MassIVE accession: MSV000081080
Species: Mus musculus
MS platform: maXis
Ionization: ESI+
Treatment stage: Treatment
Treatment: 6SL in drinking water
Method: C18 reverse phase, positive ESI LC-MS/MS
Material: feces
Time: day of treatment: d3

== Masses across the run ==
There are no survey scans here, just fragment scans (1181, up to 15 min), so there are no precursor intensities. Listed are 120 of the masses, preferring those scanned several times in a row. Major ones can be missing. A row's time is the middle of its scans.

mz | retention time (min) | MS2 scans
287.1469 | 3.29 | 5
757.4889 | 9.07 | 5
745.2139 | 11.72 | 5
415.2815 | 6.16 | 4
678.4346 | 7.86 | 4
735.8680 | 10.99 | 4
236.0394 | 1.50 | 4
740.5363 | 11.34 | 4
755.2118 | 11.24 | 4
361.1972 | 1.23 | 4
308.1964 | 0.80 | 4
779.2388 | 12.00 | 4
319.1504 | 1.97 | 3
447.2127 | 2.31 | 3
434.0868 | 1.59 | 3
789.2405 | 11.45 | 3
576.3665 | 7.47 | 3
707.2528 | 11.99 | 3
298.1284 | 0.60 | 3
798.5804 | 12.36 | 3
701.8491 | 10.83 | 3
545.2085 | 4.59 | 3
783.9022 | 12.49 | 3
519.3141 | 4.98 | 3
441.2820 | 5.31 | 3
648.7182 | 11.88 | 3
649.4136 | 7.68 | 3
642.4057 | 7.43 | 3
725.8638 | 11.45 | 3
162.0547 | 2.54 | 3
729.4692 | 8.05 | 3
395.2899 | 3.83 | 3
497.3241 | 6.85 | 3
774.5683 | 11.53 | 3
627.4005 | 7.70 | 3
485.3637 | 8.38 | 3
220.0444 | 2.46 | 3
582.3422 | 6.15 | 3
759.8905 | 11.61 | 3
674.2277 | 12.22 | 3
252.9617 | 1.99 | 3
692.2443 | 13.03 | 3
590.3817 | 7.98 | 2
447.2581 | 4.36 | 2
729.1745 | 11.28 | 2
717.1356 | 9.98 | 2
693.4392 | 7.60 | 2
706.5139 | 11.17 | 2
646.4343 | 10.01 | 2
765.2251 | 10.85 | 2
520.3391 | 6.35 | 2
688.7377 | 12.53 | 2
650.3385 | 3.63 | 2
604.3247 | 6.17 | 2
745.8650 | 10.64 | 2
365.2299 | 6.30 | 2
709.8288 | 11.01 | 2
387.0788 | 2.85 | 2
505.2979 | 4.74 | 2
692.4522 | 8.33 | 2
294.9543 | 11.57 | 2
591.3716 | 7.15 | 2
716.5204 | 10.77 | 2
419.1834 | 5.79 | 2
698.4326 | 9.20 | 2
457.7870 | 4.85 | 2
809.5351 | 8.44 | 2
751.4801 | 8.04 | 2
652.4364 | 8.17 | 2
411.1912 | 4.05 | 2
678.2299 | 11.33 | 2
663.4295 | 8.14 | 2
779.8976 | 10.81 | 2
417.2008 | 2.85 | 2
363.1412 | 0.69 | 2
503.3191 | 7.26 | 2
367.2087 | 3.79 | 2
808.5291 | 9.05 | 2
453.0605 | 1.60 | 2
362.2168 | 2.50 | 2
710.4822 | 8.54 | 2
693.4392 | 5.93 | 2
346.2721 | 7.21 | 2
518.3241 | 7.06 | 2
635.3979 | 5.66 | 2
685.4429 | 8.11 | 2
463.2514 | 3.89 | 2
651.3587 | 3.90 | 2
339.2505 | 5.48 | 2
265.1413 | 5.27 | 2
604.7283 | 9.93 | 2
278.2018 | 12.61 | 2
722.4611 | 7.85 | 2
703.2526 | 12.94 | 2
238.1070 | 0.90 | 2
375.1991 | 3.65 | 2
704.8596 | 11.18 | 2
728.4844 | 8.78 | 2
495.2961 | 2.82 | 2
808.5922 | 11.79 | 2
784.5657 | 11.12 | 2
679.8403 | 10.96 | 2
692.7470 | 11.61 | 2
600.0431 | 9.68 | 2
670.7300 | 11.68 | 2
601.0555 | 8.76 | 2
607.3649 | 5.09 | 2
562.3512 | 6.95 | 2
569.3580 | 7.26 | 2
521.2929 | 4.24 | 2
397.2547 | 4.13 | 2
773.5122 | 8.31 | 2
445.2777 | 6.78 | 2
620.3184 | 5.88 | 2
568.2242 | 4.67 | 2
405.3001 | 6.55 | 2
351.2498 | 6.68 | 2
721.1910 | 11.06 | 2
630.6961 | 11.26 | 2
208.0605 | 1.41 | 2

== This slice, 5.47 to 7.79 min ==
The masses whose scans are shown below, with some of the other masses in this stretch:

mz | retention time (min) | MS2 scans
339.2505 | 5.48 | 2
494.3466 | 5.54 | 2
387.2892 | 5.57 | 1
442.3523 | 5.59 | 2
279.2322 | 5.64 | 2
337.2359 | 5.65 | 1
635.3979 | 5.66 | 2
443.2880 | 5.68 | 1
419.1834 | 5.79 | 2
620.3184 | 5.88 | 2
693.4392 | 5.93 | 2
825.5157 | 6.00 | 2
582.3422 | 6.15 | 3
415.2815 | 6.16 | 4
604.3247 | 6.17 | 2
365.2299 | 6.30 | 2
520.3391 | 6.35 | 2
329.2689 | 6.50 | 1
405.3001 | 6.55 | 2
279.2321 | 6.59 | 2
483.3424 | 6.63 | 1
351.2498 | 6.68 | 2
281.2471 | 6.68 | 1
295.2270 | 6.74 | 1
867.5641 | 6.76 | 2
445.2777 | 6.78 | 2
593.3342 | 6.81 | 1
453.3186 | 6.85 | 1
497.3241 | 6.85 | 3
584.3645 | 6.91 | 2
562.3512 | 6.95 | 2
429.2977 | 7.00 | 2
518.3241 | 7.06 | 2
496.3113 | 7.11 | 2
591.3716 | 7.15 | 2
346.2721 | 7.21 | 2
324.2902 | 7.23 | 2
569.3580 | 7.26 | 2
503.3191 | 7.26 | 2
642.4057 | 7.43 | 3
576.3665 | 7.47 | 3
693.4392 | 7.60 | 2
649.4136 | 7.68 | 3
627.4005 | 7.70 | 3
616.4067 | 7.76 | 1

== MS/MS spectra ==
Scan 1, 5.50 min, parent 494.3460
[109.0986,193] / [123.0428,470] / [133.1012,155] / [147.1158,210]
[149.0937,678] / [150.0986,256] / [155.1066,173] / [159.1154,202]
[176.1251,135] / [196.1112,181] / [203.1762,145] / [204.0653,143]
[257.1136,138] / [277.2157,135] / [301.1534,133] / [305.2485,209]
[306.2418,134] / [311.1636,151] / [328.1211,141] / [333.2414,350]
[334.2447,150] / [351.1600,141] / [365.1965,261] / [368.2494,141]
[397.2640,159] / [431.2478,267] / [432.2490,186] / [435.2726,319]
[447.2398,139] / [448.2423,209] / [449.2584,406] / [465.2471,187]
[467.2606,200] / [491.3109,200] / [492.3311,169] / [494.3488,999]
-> Tentative composition C28H48NO6+. This scan alone may not settle the call.

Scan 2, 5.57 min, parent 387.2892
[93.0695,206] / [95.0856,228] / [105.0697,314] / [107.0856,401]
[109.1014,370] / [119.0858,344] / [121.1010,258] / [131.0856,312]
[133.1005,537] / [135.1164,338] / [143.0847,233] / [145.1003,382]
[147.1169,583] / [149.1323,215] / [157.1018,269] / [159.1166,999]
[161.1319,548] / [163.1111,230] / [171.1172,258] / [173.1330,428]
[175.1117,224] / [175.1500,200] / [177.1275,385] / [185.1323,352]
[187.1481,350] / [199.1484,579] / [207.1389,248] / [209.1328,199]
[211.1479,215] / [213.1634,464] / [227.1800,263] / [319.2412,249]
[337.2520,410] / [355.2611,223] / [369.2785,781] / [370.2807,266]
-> Likely COC(=O)CCC(C)C1CCC2C3C(O)C(O)C4CC(O)CCC4(C)C3CCC12C or a close isomer (C25H42O5, [M+H-2H2O]+). Estimated probability 0.73. Class: Steroids and steroid derivatives.
Ranked candidates for C25H42O5 [M+H-2H2O]+: 19% COC(=O)CCC(C)C1CCC2C3C(O)C(O)C4CC(O)CCC4(C)C3CCC12C; 9% COC(=O)CCC(C)C1CCC2C3C(O)CC4(O)CC(O)CCC4(C)C3CCC12C; 72% other
Fragment ions: m/z 369.2785 C25H37O2+; m/z 355.2611 C24H35O2+; m/z 337.2520 C24H33O+; m/z 319.2412 C24H31+; m/z 227.1800 C17H23+; m/z 213.1634 C16H21+; m/z 211.1479 C16H19+; m/z 209.1328 C16H17+; m/z 207.1389 C13H19O2+; m/z 199.1484 C15H19+; m/z 187.1481 C14H19+; m/z 185.1323 C14H17+; m/z 177.1275 C12H17O+; m/z 175.1117 C12H15O+; m/z 173.1330 C13H17+; m/z 171.1172 C13H15+; m/z 163.1111 C11H15O+; m/z 161.1319 C12H17+; m/z 159.1166 C12H15+; m/z 157.1018 C12H13+; m/z 149.1323 C11H17+; m/z 147.1169 C11H15+; m/z 145.1003 C11H13+; m/z 143.0847 C11H11+; m/z 135.1164 C10H15+; m/z 133.1005 C10H13+; m/z 131.0856 C10H11+; m/z 121.1010 C9H13+; m/z 119.0858 C9H11+; m/z 109.1014 C8H13+; m/z 107.0856 C8H11+; m/z 105.0697 C8H9+; m/z 95.0856 C7H11+; m/z 93.0695 C7H9+

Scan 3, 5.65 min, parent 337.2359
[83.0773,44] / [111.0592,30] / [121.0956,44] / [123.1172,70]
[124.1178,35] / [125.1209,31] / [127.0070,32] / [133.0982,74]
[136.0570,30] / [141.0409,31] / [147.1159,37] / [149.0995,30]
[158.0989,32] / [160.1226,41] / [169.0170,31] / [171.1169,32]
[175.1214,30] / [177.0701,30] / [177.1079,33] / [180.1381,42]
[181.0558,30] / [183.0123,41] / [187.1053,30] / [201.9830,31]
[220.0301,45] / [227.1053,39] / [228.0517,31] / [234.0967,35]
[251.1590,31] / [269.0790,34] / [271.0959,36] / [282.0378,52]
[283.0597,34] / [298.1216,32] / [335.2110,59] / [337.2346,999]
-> Tentative composition C20H33O4+.

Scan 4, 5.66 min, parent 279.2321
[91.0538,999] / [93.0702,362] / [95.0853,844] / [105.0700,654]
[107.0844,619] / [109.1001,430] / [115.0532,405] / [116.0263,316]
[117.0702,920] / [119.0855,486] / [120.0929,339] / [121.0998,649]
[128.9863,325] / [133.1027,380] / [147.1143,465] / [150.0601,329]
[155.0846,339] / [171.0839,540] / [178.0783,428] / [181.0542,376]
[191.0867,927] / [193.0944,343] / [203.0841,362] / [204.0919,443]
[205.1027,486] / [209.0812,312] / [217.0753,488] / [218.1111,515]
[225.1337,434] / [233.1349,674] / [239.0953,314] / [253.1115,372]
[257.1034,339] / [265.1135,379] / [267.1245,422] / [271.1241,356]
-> Ion formula C18H31O2+; adduct and structure open. Some main peaks are unassigned, so the spectrum may be mixed.

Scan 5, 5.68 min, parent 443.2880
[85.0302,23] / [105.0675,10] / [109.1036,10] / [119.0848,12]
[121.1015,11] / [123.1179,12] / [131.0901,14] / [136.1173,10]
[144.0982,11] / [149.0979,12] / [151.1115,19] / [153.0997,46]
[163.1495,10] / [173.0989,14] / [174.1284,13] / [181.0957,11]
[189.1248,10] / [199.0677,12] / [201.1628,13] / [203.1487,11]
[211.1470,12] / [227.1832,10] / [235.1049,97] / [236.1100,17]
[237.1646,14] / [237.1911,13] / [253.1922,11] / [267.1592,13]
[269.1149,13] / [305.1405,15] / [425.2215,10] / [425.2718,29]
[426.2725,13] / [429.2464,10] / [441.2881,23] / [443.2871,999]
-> Tentative composition C24H40N2NaO4+. This scan alone may not settle the call. Estimated probability 0.76.
Fragment ions: m/z 443.2871 precursor; m/z 269.1149 C15H18NaO3+; m/z 267.1592 C15H23O4+; m/z 237.1646 C18H21+; m/z 235.1049 C10H16N2NaO3+; m/z 211.1470 C16H19+; m/z 201.1628 C15H21+; m/z 199.0677 C6H12N2NaO4+; m/z 189.1248 C11H18NaO+; m/z 181.0957 C9H13N2O2+; m/z 174.1284 C12H16N+; m/z 153.0997 C6H14N2NaO+; m/z 151.1115 C10H15O+; m/z 121.1015 C9H13+; m/z 119.0848 C9H11+

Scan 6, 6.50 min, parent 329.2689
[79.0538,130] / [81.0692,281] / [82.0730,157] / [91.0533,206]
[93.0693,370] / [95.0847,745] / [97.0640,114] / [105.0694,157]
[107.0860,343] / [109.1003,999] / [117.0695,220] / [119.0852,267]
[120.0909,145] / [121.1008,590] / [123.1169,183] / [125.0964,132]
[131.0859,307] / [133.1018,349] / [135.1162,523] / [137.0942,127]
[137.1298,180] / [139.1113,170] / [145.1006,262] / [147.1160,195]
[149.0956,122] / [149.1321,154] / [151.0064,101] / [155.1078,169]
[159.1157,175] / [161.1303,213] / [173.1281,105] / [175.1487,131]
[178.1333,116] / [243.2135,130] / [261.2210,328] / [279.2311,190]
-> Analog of 8-hydroxy-8-(3-octyloxiran-2-yl)octanoic acid (CCCCCCCCC1OC1C(O)CCCCCCC(=O)O); mass difference +14.0157, +CH2. Formula C19H36O4, [M+H]+. The scaffold is a hypothesis.
Fragment ions: m/z 279.2311 C18H31O2+; m/z 261.2210 C18H29O+; m/z 175.1487 C13H19+; m/z 159.1157 C12H15+; m/z 149.1321 C11H17+; m/z 149.0956 C10H13O+; m/z 147.1160 C11H15+; m/z 145.1006 C11H13+; m/z 135.1162 C10H15+; m/z 133.1018 C10H13+; m/z 131.0859 C10H11+; m/z 125.0964 C8H13O+; m/z 123.1169 C9H15+; m/z 121.1008 C9H13+; m/z 119.0852 C9H11+; m/z 117.0695 C9H9+; m/z 109.1003 C8H13+; m/z 107.0860 C8H11+; m/z 105.0694 C8H9+; m/z 97.0640 C6H9O+; m/z 95.0847 C7H11+; m/z 93.0693 C7H9+; m/z 91.0533 C7H7+; m/z 81.0692 C6H9+; m/z 79.0538 C6H7+

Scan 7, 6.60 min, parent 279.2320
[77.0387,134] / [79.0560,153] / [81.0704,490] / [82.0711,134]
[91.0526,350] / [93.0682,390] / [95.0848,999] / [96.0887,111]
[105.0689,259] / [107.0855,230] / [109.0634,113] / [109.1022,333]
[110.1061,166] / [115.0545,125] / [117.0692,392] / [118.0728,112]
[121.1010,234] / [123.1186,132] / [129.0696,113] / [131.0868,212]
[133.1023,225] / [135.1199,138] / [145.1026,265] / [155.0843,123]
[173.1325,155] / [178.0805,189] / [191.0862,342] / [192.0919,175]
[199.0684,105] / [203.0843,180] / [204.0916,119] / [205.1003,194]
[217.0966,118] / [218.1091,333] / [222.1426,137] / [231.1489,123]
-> Ion formula C18H31O2+; adduct and structure open. This scan alone may not settle the call.

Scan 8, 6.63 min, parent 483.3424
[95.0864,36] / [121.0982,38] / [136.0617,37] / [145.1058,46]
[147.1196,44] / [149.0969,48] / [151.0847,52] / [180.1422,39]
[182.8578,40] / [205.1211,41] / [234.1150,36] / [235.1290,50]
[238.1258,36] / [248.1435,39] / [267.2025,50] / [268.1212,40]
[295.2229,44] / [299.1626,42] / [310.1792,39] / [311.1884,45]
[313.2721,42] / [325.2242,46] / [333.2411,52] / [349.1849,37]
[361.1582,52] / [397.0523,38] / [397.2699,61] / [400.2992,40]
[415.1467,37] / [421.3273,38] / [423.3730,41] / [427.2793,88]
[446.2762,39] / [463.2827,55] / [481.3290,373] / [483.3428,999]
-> Tentative composition C29H48NaO4+. This scan alone may not settle the call.

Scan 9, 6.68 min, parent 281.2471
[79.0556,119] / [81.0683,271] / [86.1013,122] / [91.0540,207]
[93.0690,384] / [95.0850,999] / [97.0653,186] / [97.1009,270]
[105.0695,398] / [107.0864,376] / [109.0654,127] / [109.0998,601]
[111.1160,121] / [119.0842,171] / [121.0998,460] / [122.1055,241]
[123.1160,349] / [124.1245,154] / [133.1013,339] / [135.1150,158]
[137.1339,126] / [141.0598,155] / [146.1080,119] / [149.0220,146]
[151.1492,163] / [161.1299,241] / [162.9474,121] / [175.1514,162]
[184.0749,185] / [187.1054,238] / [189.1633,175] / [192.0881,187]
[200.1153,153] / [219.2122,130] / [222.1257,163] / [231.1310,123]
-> Ion formula C18H33O2+; adduct and structure open.

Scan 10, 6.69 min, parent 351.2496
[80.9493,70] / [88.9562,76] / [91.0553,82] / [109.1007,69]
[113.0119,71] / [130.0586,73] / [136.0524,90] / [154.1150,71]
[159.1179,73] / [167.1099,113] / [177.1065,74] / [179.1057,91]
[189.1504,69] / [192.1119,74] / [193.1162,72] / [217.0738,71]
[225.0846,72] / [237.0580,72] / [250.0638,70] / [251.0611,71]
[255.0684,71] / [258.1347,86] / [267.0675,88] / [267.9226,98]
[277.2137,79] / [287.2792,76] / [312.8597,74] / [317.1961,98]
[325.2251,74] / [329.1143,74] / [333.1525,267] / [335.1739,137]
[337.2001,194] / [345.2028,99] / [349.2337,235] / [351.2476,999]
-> Small ions: 109.1007 C8H13+. No formula scored well. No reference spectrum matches.

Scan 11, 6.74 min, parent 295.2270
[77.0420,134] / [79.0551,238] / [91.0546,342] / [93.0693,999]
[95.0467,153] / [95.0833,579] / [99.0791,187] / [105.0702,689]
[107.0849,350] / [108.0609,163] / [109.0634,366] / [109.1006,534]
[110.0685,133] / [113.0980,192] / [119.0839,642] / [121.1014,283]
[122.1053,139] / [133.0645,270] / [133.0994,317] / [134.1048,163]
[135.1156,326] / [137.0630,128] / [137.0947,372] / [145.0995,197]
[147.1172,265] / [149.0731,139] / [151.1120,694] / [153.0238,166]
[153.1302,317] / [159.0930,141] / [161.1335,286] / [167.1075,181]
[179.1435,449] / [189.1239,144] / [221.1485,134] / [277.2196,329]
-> Ion formula C18H31O3+; adduct and structure open.

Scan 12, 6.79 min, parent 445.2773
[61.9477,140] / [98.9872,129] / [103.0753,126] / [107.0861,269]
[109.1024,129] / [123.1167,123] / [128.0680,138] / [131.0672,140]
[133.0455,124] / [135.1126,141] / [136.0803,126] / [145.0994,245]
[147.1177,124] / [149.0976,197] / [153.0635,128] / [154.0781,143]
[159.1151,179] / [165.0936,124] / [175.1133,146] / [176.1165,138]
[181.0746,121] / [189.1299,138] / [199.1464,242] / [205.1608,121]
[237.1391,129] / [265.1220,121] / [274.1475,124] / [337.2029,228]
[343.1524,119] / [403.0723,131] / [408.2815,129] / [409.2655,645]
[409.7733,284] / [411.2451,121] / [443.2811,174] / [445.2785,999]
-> Small ions: 123.1167 C9H15+, 107.0861 C8H11+. No formula scored well. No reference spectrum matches.

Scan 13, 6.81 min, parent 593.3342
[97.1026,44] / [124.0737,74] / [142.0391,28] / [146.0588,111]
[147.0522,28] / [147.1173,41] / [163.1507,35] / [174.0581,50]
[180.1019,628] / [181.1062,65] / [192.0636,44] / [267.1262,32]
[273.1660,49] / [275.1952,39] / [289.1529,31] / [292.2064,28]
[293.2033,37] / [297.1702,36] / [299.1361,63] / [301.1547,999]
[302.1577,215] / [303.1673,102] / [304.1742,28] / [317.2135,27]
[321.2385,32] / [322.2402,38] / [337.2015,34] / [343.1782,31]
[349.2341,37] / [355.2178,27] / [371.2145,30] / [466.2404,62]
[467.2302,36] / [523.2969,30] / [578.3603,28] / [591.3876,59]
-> Tentatively Urobilinogen, CCC1=C(C)C(Cc2[nH]c(Cc3[nH]c(CC4NC(=O)C(C)=C4CC)c(C)c3CCC(=O)O)c(CCC(=O)O)c2C)NC1=O (C33H44N4O6, [M+H]+). Estimated probability 0.54. Class: Tetrapyrroles and derivatives. This scan alone may not settle the call.
Ranked candidates for C33H44N4O6 [M+H]+: 54% Urobilinogen, CCC1=C(C)C(Cc2[nH]c(Cc3[nH]c(CC4NC(=O)C(C)=C4CC)c(C)c3CCC(=O)O)c(CCC(=O)O)c2C)NC1=O; 46% other
Fragment ions: m/z 301.1547 C17H21N2O3+; m/z 180.1019 C10H14NO2+; m/z 147.1173 C11H15+; m/z 146.0588 C9H8NO+

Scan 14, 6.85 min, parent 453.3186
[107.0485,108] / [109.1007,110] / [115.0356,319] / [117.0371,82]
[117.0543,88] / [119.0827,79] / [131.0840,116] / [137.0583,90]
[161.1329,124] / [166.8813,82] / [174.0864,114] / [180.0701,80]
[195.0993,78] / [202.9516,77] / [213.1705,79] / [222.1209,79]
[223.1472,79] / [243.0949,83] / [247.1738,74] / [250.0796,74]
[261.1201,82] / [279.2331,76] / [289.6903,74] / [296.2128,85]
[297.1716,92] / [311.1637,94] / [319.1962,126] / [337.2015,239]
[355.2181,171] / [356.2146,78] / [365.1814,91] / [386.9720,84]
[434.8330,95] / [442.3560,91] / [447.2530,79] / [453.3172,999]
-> Tentative composition C24H46NaO6+. This spectrum alone may not be enough to confirm it.

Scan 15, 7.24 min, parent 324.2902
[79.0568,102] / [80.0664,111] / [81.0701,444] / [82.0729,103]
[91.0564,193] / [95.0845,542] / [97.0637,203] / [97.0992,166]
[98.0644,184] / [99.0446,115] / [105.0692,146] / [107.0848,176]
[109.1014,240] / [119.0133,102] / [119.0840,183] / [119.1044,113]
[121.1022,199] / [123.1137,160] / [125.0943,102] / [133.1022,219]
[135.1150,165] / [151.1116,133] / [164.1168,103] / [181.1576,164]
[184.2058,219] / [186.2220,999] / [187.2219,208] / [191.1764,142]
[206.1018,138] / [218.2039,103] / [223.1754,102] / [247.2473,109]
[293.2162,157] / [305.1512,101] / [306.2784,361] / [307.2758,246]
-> Ion formula C20H38NO2+; adduct and structure open. Estimated probability 0.98.
Fragment ions: m/z 306.2784 C20H36NO+; m/z 218.2039 C16H26+•; m/z 186.2220 C12H28N+; m/z 184.2058 C12H26N+; m/z 181.1576 C12H21O+; m/z 151.1116 C10H15O+; m/z 109.1014 C8H13+; m/z 107.0848 C8H11+; m/z 105.0692 C8H9+; m/z 99.0446 C5H7O2+; m/z 97.0637 C6H9O+; m/z 95.0845 C7H11+; m/z 81.0701 C6H9+

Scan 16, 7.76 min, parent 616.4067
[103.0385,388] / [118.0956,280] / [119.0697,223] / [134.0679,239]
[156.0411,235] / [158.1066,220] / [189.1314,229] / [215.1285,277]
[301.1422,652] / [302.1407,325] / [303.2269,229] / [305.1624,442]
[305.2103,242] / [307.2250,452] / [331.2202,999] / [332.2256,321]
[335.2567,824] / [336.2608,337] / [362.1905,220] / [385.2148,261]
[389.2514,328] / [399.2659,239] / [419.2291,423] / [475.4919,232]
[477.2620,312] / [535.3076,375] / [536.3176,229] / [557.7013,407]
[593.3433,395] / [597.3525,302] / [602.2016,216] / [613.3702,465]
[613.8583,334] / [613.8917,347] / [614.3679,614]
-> Small ions: 119.0697 C5H11O3+, 103.0385 C4H7O3+. No formula scored well. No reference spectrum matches.

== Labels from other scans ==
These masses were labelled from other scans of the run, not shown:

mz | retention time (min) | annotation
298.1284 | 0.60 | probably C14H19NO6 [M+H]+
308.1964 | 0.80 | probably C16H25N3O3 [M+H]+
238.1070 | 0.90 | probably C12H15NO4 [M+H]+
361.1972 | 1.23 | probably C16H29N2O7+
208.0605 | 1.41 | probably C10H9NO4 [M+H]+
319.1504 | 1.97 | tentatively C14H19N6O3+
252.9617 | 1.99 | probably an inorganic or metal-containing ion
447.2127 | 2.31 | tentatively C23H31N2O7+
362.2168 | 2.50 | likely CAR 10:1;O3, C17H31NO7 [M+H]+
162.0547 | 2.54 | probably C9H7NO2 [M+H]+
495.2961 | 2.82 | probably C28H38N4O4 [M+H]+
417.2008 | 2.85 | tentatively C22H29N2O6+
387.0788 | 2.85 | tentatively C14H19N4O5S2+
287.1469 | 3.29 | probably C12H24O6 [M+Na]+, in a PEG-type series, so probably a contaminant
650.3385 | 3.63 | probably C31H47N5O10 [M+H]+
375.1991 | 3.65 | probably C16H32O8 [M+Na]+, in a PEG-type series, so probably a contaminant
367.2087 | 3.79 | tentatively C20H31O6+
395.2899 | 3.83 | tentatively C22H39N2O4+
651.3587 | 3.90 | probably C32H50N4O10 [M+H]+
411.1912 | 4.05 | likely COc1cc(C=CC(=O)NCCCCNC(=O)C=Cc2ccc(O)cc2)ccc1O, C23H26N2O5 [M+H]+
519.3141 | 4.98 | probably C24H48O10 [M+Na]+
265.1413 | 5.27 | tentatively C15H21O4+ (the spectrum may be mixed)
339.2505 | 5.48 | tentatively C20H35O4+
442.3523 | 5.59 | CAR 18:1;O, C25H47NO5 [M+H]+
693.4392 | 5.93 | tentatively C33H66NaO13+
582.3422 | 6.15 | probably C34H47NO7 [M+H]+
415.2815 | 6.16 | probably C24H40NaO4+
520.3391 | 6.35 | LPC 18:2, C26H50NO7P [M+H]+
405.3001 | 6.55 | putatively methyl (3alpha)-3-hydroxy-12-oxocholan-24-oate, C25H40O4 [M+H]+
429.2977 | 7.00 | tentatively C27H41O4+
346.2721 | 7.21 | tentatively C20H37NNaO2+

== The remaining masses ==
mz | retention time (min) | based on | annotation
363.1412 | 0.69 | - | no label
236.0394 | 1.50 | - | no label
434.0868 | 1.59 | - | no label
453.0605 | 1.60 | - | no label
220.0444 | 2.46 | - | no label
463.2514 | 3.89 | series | likely an ethoxylated polymer, one of a series 44.026 Da apart in neutral mass
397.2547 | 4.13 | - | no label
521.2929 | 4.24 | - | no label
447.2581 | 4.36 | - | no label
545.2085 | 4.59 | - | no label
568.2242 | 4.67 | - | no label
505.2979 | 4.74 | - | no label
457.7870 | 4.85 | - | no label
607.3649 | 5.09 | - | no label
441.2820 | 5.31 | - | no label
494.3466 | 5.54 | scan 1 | tentatively C28H48NO6+
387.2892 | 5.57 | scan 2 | likely COC(=O)CCC(C)C1CCC2C3C(O)C(O)C4CC(O)CCC4(C)C3CCC12C or an isomer, C25H42O5 [M+H-2H2O]+
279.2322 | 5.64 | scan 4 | probably C18H31O2+ (the spectrum may be mixed)
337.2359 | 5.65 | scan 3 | tentatively C20H33O4+
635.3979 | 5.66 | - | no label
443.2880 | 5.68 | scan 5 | tentatively C24H40N2NaO4+
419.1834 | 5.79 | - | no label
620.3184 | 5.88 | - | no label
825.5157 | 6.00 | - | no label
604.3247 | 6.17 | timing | probably [M+Na]+ of the molecule that gives 582.3422 (C34H47NO7)
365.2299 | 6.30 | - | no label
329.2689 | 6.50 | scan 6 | probably C19H36O4 [M+H]+
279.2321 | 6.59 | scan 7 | probably C18H31O2+
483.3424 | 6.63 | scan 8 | tentatively C29H48NaO4+
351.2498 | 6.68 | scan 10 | no label
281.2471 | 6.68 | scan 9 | probably C18H33O2+
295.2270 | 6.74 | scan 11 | probably C18H31O3+
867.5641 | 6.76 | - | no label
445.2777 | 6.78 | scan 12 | no label
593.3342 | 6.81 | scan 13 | tentatively Urobilinogen, C33H44N4O6 [M+H]+
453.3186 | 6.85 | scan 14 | tentatively C24H46NaO6+
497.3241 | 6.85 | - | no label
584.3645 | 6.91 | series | likely an ethoxylated polymer, one of a series 44.026 Da apart in neutral mass
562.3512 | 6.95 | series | likely an ethoxylated polymer, one of a series 44.026 Da apart in neutral mass
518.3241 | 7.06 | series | likely an ethoxylated polymer, one of a series 44.026 Da apart in neutral mass
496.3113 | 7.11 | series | likely an ethoxylated polymer, one of a series 44.026 Da apart in neutral mass
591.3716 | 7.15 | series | likely an ethoxylated polymer, one of a series 44.026 Da apart in neutral mass
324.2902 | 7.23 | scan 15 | C20H38NO2+
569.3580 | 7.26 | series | likely an ethoxylated polymer, one of a series 44.026 Da apart in neutral mass
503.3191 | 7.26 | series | likely an ethoxylated polymer, one of a series 44.026 Da apart in neutral mass
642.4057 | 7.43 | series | likely an ethoxylated polymer, one of a series 44.026 Da apart in neutral mass
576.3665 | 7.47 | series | likely an ethoxylated polymer, one of a series 44.026 Da apart in neutral mass
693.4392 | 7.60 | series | likely an ethoxylated polymer, one of a series 44.026 Da apart in neutral mass
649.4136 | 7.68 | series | likely an ethoxylated polymer, one of a series 44.026 Da apart in neutral mass
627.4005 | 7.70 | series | likely an ethoxylated polymer, one of a series 44.026 Da apart in neutral mass
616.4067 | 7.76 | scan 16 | no label
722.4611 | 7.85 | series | likely an ethoxylated polymer, one of a series 44.026 Da apart in neutral mass
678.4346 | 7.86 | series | likely an ethoxylated polymer, one of a series 44.026 Da apart in neutral mass
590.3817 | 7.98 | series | likely an ethoxylated polymer, one of a series 44.026 Da apart in neutral mass
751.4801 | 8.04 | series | likely an ethoxylated polymer, one of a series 44.026 Da apart in neutral mass
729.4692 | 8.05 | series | likely an ethoxylated polymer, one of a series 44.026 Da apart in neutral mass
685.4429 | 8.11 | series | likely an ethoxylated polymer, one of a series 44.026 Da apart in neutral mass
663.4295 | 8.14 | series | likely an ethoxylated polymer, one of a series 44.026 Da apart in neutral mass
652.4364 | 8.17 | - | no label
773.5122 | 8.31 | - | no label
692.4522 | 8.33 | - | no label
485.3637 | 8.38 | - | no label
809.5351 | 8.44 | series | likely an ethoxylated polymer, one of a series 44.026 Da apart in neutral mass
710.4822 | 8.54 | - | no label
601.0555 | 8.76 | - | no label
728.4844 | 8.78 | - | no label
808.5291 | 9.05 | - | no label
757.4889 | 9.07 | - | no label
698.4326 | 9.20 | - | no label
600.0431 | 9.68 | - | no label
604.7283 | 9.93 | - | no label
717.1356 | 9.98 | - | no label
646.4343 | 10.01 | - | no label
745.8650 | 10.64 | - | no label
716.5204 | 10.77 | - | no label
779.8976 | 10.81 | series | likely an ethoxylated polymer, one of a series 44.026 Da apart in neutral mass
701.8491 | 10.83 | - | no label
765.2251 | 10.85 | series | likely an ethoxylated polymer, one of a series 44.026 Da apart in neutral mass
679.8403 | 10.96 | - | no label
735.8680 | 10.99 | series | likely an ethoxylated polymer, one of a series 44.026 Da apart in neutral mass
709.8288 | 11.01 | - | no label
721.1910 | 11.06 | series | likely an ethoxylated polymer, one of a series 44.026 Da apart in neutral mass
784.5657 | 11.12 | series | likely an ethoxylated polymer, one of a series 44.026 Da apart in neutral mass
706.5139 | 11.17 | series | likely an ethoxylated polymer, one of a series 44.026 Da apart in neutral mass
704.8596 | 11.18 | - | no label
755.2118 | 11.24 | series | likely an ethoxylated polymer, one of a series 44.026 Da apart in neutral mass
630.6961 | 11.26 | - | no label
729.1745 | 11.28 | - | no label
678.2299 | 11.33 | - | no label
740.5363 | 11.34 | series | likely an ethoxylated polymer, one of a series 44.026 Da apart in neutral mass
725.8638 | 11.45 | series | likely an ethoxylated polymer, one of a series 44.026 Da apart in neutral mass
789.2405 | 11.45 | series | likely an ethoxylated polymer, one of a series 44.026 Da apart in neutral mass
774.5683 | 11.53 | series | likely an ethoxylated polymer, one of a series 44.026 Da apart in neutral mass
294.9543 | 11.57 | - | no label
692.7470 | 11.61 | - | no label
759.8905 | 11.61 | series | likely an ethoxylated polymer, one of a series 44.026 Da apart in neutral mass
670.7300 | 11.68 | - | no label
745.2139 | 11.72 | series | likely an ethoxylated polymer, one of a series 44.026 Da apart in neutral mass
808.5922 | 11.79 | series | likely an ethoxylated polymer, one of a series 44.026 Da apart in neutral mass
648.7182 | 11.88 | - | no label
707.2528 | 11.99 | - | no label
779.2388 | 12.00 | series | likely an ethoxylated polymer, one of a series 44.026 Da apart in neutral mass
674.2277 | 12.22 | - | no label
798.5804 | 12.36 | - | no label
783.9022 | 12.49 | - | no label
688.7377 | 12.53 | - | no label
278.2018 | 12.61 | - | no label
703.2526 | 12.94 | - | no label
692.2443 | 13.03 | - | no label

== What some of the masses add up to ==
- At 6.15 min, 2 masses probably come from one molecule, C34H47NO7: 582.3422 [M+H]+ and 604.3247 [M+Na]+.